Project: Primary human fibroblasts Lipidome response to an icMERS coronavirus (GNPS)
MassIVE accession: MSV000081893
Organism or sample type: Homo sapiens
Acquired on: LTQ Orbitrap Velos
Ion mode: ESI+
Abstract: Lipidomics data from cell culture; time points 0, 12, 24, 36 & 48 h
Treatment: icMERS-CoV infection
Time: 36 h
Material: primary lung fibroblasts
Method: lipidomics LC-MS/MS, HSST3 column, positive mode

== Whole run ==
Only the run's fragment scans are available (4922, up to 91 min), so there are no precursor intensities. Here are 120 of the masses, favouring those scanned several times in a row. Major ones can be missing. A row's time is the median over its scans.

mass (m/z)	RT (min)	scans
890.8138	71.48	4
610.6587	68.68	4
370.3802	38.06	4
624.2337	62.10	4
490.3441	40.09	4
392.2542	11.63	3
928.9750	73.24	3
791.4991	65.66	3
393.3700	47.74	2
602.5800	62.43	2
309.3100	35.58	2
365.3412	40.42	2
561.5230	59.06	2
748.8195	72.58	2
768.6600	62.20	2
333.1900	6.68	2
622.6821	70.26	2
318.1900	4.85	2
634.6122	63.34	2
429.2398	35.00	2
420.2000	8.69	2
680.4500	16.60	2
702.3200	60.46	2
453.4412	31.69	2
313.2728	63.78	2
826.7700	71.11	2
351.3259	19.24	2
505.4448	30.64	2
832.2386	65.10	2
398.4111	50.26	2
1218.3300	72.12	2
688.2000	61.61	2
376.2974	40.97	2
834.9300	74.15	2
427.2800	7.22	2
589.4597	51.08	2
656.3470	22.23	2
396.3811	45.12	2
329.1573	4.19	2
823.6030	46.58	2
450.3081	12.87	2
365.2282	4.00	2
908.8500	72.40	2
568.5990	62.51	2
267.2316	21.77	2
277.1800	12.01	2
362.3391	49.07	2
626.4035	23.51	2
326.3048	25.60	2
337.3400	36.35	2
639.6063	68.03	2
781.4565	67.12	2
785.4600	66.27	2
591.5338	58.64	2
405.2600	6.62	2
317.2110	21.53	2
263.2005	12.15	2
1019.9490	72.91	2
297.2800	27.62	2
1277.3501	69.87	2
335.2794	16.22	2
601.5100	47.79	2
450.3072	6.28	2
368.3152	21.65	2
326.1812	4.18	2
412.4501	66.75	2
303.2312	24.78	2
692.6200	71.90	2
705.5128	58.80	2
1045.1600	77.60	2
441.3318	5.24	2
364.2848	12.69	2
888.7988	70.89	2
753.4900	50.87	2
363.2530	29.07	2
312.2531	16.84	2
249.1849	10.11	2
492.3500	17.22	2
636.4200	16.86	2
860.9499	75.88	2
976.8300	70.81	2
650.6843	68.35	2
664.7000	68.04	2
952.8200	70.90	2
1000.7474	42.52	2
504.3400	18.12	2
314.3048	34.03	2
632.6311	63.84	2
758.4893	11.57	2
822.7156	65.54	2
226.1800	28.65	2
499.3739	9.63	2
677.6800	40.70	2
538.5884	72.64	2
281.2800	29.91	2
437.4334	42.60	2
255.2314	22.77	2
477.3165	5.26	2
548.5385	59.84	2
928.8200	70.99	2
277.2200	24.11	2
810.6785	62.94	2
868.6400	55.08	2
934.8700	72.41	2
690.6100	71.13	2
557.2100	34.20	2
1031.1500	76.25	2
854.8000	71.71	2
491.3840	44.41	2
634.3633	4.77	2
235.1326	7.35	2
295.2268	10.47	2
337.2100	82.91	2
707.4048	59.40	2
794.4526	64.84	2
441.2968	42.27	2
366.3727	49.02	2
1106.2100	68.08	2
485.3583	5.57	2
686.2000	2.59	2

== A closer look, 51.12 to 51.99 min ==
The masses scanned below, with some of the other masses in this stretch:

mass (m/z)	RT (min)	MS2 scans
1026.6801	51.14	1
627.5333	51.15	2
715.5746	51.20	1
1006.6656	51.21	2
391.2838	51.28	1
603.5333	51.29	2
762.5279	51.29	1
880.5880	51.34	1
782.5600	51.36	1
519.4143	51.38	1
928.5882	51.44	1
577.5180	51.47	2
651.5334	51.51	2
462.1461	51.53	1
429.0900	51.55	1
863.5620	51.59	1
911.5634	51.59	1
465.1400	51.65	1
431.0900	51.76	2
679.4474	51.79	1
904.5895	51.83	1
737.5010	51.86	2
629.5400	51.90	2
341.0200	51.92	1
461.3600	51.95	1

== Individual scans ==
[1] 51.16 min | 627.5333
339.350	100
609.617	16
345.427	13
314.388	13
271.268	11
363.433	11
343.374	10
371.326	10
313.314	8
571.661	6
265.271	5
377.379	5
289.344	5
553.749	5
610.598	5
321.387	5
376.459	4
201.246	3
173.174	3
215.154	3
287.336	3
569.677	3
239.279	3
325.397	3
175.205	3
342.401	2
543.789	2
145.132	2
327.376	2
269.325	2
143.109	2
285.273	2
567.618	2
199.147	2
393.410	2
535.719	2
Best ion formula, uncertain: C41H71O4+. This scan alone may not settle the call. Much of the strong signal is not assigned to this ion.

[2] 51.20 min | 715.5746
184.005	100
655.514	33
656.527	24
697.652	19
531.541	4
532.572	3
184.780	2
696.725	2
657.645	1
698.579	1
Ranked ion formulas (unconfirmed): C40H80N2O6P+ 0.13.

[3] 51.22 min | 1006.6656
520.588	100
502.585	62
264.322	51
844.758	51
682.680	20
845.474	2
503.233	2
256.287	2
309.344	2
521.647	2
Best ion formula, uncertain: C52H96NO17+. This scan alone may not settle the call. Much of the strong signal is not assigned to this ion.

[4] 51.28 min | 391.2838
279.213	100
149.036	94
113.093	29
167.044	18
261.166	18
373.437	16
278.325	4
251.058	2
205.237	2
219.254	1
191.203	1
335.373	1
Best ion formula, uncertain: C24H39O4+. This scan alone may not settle the call. Much of the strong signal is not assigned to this ion.

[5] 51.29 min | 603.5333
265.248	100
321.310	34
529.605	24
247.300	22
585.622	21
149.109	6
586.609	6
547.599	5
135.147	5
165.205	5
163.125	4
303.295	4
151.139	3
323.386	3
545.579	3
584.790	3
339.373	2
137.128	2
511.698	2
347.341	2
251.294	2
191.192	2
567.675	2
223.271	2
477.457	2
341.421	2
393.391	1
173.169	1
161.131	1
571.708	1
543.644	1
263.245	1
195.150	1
Composition C39H71O4+; not identified further. This scan alone may not settle the call.

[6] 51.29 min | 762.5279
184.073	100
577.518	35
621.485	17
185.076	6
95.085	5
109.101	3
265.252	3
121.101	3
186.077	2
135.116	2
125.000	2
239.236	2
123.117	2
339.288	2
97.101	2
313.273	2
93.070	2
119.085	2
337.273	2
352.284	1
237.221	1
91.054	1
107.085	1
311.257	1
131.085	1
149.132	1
phosphatidylserine; PS 34:1; C40H76NO10P; [M+H]+.
Peak assignments:
- 95.085 C7H11+
- 577.518 C37H69O4+
- 621.485 C34H70O7P+

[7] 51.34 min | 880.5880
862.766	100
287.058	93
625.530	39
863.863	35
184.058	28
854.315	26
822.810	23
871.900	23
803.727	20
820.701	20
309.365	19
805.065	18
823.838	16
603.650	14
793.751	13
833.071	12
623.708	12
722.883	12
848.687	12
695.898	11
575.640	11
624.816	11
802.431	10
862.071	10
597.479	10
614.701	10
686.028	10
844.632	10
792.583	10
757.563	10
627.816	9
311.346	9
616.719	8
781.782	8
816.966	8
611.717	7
Best ion formula, uncertain: C45H87NO13P+. Much of the strong signal is not assigned to this ion.

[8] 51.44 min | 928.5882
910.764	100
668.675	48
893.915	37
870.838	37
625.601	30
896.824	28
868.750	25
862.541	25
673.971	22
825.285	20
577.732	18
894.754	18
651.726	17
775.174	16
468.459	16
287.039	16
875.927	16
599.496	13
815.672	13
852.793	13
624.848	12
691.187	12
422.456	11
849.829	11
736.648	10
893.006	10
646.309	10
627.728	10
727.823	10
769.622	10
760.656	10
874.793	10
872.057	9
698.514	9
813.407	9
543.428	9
Best ion formula, uncertain: C49H87NO13P+. Much of the strong signal is not assigned to this ion.

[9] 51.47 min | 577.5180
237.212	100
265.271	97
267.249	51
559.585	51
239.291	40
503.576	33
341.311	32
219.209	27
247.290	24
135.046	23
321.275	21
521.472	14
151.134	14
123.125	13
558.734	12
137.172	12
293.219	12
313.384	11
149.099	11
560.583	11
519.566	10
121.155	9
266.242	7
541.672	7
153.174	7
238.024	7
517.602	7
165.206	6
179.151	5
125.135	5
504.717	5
Composition C37H69O4+; not identified further. This scan alone may not settle the call.

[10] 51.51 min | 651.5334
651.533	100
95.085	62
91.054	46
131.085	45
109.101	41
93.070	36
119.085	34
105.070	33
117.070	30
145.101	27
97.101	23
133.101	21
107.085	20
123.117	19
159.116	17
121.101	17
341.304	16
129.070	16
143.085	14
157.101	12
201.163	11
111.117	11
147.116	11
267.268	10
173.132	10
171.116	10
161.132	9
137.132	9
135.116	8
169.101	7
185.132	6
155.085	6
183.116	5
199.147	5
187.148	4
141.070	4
Ion C43H71O4+, likely [M+H-H2O]+ of C43H72O5; structure open. (p = 0.95).
Peak assignments:
- 91.054 C7H7+
- 93.070 C7H9+
- 95.085 C7H11+
- 97.101 C7H13+
- 105.070 C8H9+
- 107.085 C8H11+
- 109.101 C8H13+
- 111.117 C8H15+
- 117.070 C9H9+
- 119.085 C9H11+
- 121.101 C9H13+
- 123.117 C9H15+
- 129.070 C10H9+
- 131.085 C10H11+
- 133.101 C10H13+
- 135.116 C10H15+
- 137.132 C10H17+
- 141.070 C11H9+
- 143.085 C11H11+
- 145.101 C11H13+
- 147.116 C11H15+
- 155.085 C12H11+
- 157.101 C12H13+
- 159.116 C12H15+
- 161.132 C12H17+
- 169.101 C13H13+
- 171.116 C13H15+
- 173.132 C13H17+
- 183.116 C14H15+
- 185.132 C14H17+
- 187.148 C14H19+
- 199.147 C15H19+
- 201.163 C15H21+
- 267.268 C18H35O+
- 341.304 C21H41O3+
- 651.533 precursor

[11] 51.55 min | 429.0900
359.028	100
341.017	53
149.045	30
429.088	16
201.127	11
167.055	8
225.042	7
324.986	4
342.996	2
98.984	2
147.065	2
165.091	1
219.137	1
Reads as siloxane background ion. (p = 0.95)

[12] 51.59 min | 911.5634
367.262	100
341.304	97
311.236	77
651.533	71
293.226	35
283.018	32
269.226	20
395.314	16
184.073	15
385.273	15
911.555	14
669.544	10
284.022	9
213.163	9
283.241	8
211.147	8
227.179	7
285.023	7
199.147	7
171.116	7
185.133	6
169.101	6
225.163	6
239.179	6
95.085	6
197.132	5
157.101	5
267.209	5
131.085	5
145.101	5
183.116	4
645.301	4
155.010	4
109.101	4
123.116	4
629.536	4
Ion C49H84O13P+, likely [M+H]+ of C49H83O13P; structure open. (p = 0.94).
Peak assignments:
- 95.085 C7H11+
- 109.101 C8H13+
- 123.116 C9H15+
- 131.085 C10H11+
- 145.101 C11H13+
- 155.010 C3H8O5P+
- 157.101 C12H13+
- 169.101 C13H13+
- 171.116 C13H15+
- 183.116 C14H15+
- 185.133 C14H17+
- 197.132 C15H17+
- 199.147 C15H19+
- 211.147 C16H19+
- 213.163 C16H21+
- 227.179 C17H23+
- 239.179 C18H23+
- 269.226 C20H29+
- 283.241 C21H31+
- 341.304 C21H41O3+
- 395.314 C24H43O4+
- 645.301 C31H50O12P+
- 911.555 precursor

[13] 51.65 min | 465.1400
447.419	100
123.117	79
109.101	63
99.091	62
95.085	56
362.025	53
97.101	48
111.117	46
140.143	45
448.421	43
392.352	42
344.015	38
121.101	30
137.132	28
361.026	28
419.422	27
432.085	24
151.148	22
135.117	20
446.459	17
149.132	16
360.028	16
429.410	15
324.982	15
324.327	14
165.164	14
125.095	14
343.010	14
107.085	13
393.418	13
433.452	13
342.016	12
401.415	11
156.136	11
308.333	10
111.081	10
Fragments with one fitting formula: 165.164 C12H21+, 151.148 C11H19+, 149.132 C11H17+, 140.143 C9H18N+, 137.132 C10H17+, 135.117 C10H15+, 123.117 C9H15+, 121.101 C9H13+, 111.117 C8H15+, 111.081 C7H11O+, 109.101 C8H13+, 107.085 C8H11+, 99.091 C5H11N2+, 97.101 C7H13+, 95.085 C7H11+.

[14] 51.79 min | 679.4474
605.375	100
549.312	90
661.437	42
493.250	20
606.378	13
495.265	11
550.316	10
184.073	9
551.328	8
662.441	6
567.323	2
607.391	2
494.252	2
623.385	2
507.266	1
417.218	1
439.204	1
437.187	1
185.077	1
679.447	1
Ranked ion formulas (unconfirmed): C44H59N2O4+ 0.21. Precursor loses H2O to 661.437.

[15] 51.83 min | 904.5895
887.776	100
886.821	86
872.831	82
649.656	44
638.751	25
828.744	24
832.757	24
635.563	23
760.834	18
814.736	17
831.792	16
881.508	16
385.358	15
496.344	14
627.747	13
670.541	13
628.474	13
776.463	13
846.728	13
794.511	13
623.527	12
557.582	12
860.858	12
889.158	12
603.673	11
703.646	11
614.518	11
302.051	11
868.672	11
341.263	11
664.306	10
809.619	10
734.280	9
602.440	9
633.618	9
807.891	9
Best ion formula, uncertain: C47H87NO13P+. Much of the strong signal is not assigned to this ion.

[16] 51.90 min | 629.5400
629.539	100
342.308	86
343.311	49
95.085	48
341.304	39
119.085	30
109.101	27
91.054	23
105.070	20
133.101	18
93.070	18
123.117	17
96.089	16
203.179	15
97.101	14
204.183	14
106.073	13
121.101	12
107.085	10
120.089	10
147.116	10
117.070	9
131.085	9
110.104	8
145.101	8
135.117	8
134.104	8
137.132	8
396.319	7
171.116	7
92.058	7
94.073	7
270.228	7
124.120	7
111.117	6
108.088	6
Best ion formula, uncertain: C41H71O4+. The selected precursor is its M+2 isotope peak. (p = 0.57)

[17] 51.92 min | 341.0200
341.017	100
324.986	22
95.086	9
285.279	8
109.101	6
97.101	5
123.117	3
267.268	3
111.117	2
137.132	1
Fragments with one fitting formula: 137.132 C10H17+, 123.117 C9H15+, 111.117 C8H15+, 109.101 C8H13+, 97.101 C7H13+, 95.086 C7H11+.

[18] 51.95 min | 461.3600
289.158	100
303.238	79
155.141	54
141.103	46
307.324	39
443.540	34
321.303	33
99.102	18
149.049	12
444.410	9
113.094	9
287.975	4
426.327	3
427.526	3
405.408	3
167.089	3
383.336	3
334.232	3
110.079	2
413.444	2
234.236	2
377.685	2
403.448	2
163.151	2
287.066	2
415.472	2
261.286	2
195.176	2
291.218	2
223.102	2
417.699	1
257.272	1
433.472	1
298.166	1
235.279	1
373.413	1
Best ion formula, uncertain: C29H49O4+. This scan alone may not settle the call. Much of the strong signal is not assigned to this ion.

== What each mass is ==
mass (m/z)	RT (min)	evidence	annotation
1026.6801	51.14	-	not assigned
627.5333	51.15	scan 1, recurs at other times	tentatively C41H71O4+ (the spectrum may be mixed) (perhaps background, or a peak's tail)
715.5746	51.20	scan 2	not assigned
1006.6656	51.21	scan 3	tentatively C52H96NO17+ (the spectrum may be mixed)
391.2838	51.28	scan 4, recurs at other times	tentatively C24H39O4+ (the spectrum may be mixed) (perhaps background, or a peak's tail)
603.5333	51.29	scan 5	probably C39H71O4+
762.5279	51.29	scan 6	PS 34:1, C40H76NO10P [M+H]+
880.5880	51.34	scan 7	tentatively C45H87NO13P+ (the spectrum may be mixed)
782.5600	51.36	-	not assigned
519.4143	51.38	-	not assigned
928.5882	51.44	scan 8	tentatively C49H87NO13P+ (the spectrum may be mixed)
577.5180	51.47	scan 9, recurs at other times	probably C37H69O4+ (perhaps background, or a peak's tail)
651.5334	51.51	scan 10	probably C43H72O5 [M+H-H2O]+
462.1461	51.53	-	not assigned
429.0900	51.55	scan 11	probably a siloxane background ion
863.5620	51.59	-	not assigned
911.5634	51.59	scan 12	probably C49H83O13P [M+H]+
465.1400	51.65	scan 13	not assigned
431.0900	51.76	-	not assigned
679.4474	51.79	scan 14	not assigned
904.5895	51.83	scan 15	tentatively C47H87NO13P+ (the spectrum may be mixed)
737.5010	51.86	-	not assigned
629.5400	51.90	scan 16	perhaps an isotope peak of C41H71O4+
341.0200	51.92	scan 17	not assigned
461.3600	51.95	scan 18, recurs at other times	tentatively C29H49O4+ (the spectrum may be mixed) (perhaps background, or a peak's tail)